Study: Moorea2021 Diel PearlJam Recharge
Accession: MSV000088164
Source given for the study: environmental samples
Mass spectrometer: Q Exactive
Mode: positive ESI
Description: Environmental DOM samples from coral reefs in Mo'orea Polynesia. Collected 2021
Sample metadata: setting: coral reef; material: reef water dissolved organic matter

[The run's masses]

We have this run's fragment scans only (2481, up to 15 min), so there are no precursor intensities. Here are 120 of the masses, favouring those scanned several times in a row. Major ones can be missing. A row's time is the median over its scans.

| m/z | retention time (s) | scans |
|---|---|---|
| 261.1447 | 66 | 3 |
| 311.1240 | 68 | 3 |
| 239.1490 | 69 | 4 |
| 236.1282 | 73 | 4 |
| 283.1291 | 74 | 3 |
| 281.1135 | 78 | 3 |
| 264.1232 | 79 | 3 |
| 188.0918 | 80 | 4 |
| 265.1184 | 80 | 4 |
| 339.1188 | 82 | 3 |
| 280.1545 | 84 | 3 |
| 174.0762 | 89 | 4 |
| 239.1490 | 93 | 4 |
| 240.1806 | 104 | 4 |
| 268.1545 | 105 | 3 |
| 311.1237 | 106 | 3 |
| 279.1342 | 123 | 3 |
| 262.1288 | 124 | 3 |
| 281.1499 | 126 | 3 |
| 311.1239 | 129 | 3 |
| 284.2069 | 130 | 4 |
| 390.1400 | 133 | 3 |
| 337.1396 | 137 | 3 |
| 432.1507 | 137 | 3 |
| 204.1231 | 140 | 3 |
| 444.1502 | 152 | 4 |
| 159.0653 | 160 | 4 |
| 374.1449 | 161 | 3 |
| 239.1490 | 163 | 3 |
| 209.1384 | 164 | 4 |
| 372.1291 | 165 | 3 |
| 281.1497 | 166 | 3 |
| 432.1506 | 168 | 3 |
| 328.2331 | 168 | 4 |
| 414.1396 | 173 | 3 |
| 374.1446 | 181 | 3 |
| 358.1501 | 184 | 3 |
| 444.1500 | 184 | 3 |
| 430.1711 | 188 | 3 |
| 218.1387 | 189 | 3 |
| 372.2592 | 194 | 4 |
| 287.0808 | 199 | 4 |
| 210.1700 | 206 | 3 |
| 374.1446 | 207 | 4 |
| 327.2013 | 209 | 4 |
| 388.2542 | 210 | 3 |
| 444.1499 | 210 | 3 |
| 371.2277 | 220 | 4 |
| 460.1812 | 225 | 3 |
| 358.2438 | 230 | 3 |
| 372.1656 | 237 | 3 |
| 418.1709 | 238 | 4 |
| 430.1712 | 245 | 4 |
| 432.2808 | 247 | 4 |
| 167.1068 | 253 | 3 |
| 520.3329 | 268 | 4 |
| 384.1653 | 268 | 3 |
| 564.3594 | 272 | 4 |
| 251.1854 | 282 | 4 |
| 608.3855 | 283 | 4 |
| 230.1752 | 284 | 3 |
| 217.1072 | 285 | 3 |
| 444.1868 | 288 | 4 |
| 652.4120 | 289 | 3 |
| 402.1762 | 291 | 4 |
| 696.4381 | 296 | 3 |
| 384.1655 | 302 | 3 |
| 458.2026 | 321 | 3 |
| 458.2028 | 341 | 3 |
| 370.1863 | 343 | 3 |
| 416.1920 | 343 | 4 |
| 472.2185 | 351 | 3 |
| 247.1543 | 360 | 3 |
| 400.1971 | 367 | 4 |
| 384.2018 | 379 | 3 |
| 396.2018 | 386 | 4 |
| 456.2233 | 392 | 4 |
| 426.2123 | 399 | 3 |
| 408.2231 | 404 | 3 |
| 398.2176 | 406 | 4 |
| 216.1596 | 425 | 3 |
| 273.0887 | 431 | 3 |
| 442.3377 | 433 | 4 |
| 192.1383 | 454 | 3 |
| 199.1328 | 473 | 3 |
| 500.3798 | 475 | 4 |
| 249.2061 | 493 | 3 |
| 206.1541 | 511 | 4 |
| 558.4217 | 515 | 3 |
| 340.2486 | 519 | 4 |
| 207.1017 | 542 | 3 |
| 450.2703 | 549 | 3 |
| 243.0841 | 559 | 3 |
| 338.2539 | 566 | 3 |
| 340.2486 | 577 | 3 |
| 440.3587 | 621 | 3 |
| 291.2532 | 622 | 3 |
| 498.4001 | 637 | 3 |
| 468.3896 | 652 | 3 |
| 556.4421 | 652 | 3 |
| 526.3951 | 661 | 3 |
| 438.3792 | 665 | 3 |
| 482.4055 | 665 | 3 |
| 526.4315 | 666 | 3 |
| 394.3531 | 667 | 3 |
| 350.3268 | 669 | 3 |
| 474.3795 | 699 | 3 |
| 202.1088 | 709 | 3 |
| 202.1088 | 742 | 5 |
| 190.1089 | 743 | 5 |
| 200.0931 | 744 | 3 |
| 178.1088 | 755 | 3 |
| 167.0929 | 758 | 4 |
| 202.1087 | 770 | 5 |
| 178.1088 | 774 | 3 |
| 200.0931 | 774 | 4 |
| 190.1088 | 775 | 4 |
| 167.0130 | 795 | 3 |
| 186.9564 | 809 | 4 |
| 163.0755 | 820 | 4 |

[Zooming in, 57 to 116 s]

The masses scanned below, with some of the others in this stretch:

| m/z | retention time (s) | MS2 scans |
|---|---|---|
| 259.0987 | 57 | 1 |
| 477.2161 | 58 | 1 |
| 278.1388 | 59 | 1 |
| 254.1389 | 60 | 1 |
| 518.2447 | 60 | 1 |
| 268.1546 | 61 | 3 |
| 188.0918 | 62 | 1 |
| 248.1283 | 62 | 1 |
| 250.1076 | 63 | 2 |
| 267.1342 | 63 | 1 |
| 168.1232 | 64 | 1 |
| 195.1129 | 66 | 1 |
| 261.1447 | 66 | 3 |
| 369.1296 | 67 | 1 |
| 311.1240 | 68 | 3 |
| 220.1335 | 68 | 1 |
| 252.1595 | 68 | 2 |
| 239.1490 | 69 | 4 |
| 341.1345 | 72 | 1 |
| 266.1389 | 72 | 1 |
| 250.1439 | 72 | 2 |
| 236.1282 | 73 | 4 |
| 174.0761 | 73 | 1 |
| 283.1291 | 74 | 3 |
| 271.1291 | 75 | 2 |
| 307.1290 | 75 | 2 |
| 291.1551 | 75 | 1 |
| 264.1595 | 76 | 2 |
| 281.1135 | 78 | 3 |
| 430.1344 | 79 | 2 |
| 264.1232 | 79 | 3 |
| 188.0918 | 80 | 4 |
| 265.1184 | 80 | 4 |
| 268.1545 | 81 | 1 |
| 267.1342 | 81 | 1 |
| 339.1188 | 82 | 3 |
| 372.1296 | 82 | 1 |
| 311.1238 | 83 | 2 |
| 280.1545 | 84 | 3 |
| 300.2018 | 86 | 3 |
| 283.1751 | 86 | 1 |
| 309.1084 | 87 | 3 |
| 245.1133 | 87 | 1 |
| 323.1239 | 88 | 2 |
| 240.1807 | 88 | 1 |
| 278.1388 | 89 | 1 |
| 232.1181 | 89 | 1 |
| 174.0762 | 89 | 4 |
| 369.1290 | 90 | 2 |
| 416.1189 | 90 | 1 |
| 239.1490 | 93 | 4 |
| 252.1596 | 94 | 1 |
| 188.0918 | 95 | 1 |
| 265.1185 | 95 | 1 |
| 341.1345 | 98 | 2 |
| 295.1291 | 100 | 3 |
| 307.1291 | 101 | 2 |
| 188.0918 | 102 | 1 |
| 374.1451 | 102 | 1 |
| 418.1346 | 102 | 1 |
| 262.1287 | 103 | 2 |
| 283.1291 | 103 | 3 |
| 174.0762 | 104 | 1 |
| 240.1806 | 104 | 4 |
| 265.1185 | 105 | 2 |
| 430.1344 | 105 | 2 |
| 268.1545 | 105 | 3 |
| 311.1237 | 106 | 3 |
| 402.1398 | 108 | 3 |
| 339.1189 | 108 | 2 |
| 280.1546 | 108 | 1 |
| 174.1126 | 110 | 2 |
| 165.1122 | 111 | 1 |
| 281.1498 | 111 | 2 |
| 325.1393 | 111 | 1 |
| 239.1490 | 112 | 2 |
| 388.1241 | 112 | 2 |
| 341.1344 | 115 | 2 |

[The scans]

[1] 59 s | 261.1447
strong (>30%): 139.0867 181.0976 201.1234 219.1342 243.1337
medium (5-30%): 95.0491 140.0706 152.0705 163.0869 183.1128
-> Likely formula C11H20N2O5 ([M+H]+, ion C11H21N2O5+). Estimated probability 0.77.
Possible structures for C11H20N2O5 [M+H]+ (probability):
- pochonicine, CC(=O)NCC1C(O)C(O)C2C(O)CC(CO)N12 (0.11)
- other (0.89)

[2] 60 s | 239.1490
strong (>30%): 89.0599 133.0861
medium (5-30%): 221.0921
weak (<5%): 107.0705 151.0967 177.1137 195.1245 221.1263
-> [M+H]+ of C10H22O6; probably pentaethylene glycol, OCCOCCOCCOCCOCCO or a near isomer. Estimated probability 0.84. Likely class: Organooxygen compounds.
Possible structures for C10H22O6 [M+H]+ (probability):
- pentaethylene glycol, OCCOCCOCCOCCOCCO (0.42)
- other (0.58)

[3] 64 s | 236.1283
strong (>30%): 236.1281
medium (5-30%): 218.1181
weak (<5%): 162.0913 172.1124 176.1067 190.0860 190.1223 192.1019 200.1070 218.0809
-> Likely formula C13H17NO3 ([M+H]+, ion C13H18NO3+). Estimated probability 0.70.
Possible structures for C13H17NO3 [M+H]+ (probability):
- Virosine B, O=C1C=C2CC3C(O)CC2(O1)C1CCCCN31 (0.16)
- O=C1C=C2CC(O)C3CC2(O1)C1CCCCN31 (0.04)
- O=C1C=C2C(O)CC3CC2(O1)C1CCCCN31 (0.03)
- other (0.77)

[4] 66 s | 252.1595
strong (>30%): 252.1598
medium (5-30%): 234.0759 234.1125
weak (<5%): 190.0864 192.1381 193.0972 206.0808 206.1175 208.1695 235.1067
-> Best ion formula, uncertain: C14H22NO3+.

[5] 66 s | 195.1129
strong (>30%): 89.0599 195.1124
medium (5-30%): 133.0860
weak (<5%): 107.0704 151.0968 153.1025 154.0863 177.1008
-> Likely formula C10H14N2O2 ([M+H]+, ion C10H15N2O2+). Estimated probability 0.80.
Possible structures for C10H14N2O2 [M+H]+ (probability):
- O=C1C2CCCN2C(=O)C2CCCN12 (0.11)
- Laccarin, CC(O)=C1C(O)=NC2C1=NCCC2C (0.04)
- other (0.85)

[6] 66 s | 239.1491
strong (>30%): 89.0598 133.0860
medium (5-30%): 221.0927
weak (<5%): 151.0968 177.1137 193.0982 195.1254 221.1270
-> [M+H]+ of C10H22O6; probably pentaethylene glycol, OCCOCCOCCOCCOCCO or a near isomer. Estimated probability 0.83.
Possible structures for C10H22O6 [M+H]+ (probability):
- pentaethylene glycol, OCCOCCOCCOCCOCCO (0.42)
- other (0.58)

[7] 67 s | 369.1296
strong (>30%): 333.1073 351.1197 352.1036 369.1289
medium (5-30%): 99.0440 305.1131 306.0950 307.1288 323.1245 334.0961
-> Losses from the precursor: NH3 to 352.1036, H2O to 351.1197, CH2O2 to 323.1245, CH2O2 + H2O to 305.1131. By mass alone: 99.0440 C5H7O2+.

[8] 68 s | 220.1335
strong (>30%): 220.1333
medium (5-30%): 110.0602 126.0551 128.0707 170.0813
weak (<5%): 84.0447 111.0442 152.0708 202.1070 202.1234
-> Ion formula C13H18NO2+; adduct and structure open. Estimated probability 1.00.

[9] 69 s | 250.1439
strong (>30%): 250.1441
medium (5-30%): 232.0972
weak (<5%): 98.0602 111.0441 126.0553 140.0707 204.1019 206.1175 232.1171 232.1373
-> Ion formula C14H20NO3+; adduct and structure open. Estimated probability 1.00.

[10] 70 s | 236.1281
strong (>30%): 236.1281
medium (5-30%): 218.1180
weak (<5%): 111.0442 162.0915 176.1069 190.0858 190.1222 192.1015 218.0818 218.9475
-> Ion formula C13H18NO3+; adduct and structure open. Estimated probability 1.00.
Possible structures for C13H17NO3 [M+H]+ (probability):
- Virosine B, O=C1C=C2CC3C(O)CC2(O1)C1CCCCN31 (0.16)
- O=C1C=C2CC(O)C3CC2(O1)C1CCCCN31 (0.04)
- O=C1C=C2C(O)CC3CC2(O1)C1CCCCN31 (0.03)
- other (0.77)

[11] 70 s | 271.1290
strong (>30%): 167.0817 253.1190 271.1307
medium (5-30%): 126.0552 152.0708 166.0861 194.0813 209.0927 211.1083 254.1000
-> Ion formula C12H19N2O5+; adduct and structure open. Estimated probability 0.97.

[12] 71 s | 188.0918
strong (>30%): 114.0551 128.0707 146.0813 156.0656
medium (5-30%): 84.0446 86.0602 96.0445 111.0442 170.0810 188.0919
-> Ion formula C8H14NO4+; adduct and structure open. Estimated probability 1.00.

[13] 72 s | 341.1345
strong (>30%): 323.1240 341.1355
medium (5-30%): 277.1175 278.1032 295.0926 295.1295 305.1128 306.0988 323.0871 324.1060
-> Ion formula C15H21N2O7+; adduct and structure open. Estimated probability 0.99.

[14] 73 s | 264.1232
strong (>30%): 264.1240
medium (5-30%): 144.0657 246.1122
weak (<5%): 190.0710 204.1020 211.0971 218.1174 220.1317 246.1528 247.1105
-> Ion formula C14H18NO4+; adduct and structure open. Estimated probability 1.00.

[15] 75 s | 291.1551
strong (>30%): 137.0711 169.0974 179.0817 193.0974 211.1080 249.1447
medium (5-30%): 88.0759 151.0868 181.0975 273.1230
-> Likely formula C12H22N2O6 ([M+H]+, ion C12H23N2O6+). Estimated probability 0.95.

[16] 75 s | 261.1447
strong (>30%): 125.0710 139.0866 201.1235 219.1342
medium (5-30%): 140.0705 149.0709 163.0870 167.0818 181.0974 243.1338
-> Ion formula C11H21N2O5+; adduct and structure open. Estimated probability 0.98.

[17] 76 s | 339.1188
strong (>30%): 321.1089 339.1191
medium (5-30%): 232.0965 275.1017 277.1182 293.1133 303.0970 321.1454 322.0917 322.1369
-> Likely formula C15H18N2O7 ([M+H]+, ion C15H19N2O7+). Estimated probability 0.86.

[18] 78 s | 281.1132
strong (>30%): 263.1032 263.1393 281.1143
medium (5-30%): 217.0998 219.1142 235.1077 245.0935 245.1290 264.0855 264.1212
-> Ion formula C13H17N2O5+; adduct and structure open. A better scan would help confirm this.

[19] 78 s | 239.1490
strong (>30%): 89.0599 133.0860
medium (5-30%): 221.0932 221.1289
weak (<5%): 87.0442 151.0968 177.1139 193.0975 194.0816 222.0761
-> [M+H]+ of C10H22O6; probably pentaethylene glycol, OCCOCCOCCOCCOCCO or a near isomer. Estimated probability 0.82.
Possible structures for C10H22O6 [M+H]+ (probability):
- pentaethylene glycol, OCCOCCOCCOCCOCCO (0.42)
- other (0.58)

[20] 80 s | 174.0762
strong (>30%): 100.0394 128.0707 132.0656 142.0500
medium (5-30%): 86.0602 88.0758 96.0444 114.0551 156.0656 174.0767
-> Likely formula C7H11NO4 ([M+H]+, ion C7H12NO4+). Estimated probability 0.99.

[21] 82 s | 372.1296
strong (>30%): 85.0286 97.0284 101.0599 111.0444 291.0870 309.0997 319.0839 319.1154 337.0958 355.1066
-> By mass alone: 111.0444 C6H7O2+, 101.0599 C5H9O2+, 97.0284 C5H5O2+, 85.0286 C4H5O2+.

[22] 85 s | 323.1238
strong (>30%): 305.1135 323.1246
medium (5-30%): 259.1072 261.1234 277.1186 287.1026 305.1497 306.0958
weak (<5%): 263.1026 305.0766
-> Ion formula C15H19N2O6+; adduct and structure open. Estimated probability 0.99.

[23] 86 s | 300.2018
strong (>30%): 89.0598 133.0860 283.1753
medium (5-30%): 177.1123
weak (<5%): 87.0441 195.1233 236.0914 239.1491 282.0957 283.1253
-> Best structure, with high confidence: Hexaethylene glycol, OCCOCCOCCOCCOCCOCCO (C12H26O7, [M+NH4]+). Estimated probability 0.95.
Possible structures for C12H26O7 [M+NH4]+ (probability):
- Hexaethylene glycol, OCCOCCOCCOCCOCCOCCO (0.95)
- other (0.05)

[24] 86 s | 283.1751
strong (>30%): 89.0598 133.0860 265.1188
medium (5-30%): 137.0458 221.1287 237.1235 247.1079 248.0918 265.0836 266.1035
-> By mass alone: 137.0458 C5H5N4O+, 133.0860 C6H13O3+, 89.0598 C4H9O2+. Possible markers: 133.0860 (polyethylene glycol unit), 89.0598 (polyethylene glycol unit).

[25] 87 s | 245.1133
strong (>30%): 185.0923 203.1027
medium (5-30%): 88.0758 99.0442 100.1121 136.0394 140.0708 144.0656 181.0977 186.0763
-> Ion formula C10H17N2O5+; adduct and structure open. Estimated probability 1.00. Likely class: Carboxylic acids and derivatives.

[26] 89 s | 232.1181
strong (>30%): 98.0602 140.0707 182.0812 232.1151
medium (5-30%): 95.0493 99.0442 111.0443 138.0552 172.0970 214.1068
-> Ion formula C10H18NO5+; adduct and structure open. Estimated probability 1.00.

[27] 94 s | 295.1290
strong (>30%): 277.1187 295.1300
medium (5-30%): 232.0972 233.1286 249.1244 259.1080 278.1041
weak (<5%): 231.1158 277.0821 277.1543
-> Ion formula C14H19N2O5+; adduct and structure open. Estimated probability 1.00.

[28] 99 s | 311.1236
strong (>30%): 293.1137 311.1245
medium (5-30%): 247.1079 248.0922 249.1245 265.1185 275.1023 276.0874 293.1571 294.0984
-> Ion formula C14H19N2O6+; adduct and structure open. Estimated probability 1.00.

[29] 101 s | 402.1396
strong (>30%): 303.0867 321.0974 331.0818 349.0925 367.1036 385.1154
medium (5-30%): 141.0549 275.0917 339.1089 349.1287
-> Ion formula C17H24NO10+; adduct and structure open. Estimated probability 1.00.

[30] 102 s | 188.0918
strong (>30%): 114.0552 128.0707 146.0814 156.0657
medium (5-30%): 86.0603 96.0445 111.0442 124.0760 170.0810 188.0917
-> Ion formula C8H14NO4+; adduct and structure open. Estimated probability 1.00.

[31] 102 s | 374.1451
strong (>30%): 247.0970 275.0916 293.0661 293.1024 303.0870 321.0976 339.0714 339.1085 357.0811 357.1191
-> Likely formula C16H20O9 ([M+NH4]+, ion C16H24NO9+). Estimated probability 0.97.

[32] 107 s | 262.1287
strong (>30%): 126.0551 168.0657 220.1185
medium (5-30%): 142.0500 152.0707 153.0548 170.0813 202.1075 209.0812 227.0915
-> Ion formula C11H20NO6+; adduct and structure open. Estimated probability 1.00.

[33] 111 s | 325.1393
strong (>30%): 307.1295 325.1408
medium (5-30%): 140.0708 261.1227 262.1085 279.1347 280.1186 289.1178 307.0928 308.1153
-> Ion formula C15H21N2O6+; adduct and structure open. Estimated probability 0.99.

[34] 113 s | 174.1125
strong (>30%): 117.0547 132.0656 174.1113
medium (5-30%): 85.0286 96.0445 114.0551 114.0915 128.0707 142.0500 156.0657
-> Likely formula C8H15NO3 ([M+H]+, ion C8H16NO3+). Estimated probability 0.89.

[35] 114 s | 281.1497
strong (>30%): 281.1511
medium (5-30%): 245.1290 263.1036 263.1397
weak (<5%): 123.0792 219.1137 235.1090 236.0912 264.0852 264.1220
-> Ion formula C14H21N2O4+; adduct and structure open. Estimated probability 0.95.

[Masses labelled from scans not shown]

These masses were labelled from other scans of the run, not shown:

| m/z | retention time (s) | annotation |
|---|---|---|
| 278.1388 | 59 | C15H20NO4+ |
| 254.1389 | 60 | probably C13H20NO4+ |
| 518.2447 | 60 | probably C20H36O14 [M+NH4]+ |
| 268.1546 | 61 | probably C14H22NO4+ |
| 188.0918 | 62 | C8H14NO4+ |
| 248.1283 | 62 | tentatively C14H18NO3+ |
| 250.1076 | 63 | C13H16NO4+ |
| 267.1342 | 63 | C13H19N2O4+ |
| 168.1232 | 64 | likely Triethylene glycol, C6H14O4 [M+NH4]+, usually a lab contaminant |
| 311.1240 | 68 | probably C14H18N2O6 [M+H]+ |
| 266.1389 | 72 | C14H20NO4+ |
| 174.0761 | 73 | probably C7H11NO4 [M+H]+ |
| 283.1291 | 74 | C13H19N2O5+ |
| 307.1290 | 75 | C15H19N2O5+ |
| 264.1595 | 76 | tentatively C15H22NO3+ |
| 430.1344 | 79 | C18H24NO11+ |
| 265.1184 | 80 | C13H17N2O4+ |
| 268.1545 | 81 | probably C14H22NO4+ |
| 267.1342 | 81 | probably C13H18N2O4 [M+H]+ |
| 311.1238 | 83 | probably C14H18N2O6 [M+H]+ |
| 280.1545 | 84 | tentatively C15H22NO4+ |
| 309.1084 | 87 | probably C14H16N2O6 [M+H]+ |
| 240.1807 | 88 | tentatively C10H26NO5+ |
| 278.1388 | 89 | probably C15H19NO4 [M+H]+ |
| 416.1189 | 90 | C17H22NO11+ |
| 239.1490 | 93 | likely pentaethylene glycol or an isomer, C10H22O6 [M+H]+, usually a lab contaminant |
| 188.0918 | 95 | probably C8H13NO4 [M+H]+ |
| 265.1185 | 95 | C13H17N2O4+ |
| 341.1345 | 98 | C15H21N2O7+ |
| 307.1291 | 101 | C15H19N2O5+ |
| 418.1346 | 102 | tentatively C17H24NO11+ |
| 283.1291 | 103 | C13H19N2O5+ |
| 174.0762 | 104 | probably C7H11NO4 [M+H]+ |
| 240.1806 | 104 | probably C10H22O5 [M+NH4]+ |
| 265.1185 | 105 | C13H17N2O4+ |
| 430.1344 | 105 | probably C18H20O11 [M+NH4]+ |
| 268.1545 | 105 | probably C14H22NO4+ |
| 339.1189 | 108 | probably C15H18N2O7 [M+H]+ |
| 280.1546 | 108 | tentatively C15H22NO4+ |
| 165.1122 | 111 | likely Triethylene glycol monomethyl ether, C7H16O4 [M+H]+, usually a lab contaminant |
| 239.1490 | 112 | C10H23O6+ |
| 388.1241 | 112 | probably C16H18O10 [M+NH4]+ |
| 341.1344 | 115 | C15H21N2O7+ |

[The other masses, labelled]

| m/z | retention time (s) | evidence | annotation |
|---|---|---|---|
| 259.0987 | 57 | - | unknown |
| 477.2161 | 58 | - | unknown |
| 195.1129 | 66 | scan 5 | probably C10H14N2O2 [M+H]+ |
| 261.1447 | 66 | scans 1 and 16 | probably C11H20N2O5 [M+H]+ |
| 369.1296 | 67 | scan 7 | unknown |
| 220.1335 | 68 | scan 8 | C13H18NO2+ |
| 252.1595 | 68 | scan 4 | tentatively C14H22NO3+ |
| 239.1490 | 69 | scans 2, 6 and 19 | likely pentaethylene glycol or an isomer, C10H22O6 [M+H]+, usually a lab contaminant |
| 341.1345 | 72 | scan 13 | C15H21N2O7+ |
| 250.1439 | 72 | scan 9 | C14H20NO3+ |
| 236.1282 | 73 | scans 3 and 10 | probably C13H17NO3 [M+H]+ |
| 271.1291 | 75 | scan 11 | C12H19N2O5+ |
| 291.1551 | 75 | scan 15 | probably C12H22N2O6 [M+H]+ |
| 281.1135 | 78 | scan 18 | probably C13H17N2O5+ |
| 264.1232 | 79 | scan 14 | C14H18NO4+ |
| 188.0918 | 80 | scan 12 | C8H14NO4+ |
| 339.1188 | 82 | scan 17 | probably C15H18N2O7 [M+H]+ |
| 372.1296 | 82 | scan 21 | unknown |
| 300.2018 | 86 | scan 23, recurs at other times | Hexaethylene glycol, C12H26O7 [M+NH4]+, usually a lab contaminant (perhaps background, or a peak's tail) |
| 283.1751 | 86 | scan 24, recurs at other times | unknown (perhaps background, or a peak's tail) |
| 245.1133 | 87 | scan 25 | C10H17N2O5+ |
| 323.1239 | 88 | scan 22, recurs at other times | C15H19N2O6+ (perhaps background, or a peak's tail) |
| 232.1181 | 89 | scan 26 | C10H18NO5+ |
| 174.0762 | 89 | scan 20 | probably C7H11NO4 [M+H]+ |
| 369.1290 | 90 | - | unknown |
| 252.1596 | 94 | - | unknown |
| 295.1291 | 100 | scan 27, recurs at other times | C14H19N2O5+ (perhaps background, or a peak's tail) |
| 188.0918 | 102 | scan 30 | C8H14NO4+ |
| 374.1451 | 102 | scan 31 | probably C16H20O9 [M+NH4]+ |
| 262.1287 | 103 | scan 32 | C11H20NO6+ |
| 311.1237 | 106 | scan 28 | C14H19N2O6+ |
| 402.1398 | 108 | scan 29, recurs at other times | C17H24NO10+ (perhaps background, or a peak's tail) |
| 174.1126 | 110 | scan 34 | probably C8H15NO3 [M+H]+ |
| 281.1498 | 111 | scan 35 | C14H21N2O4+ |
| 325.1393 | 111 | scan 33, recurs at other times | C15H21N2O6+ (perhaps background, or a peak's tail) |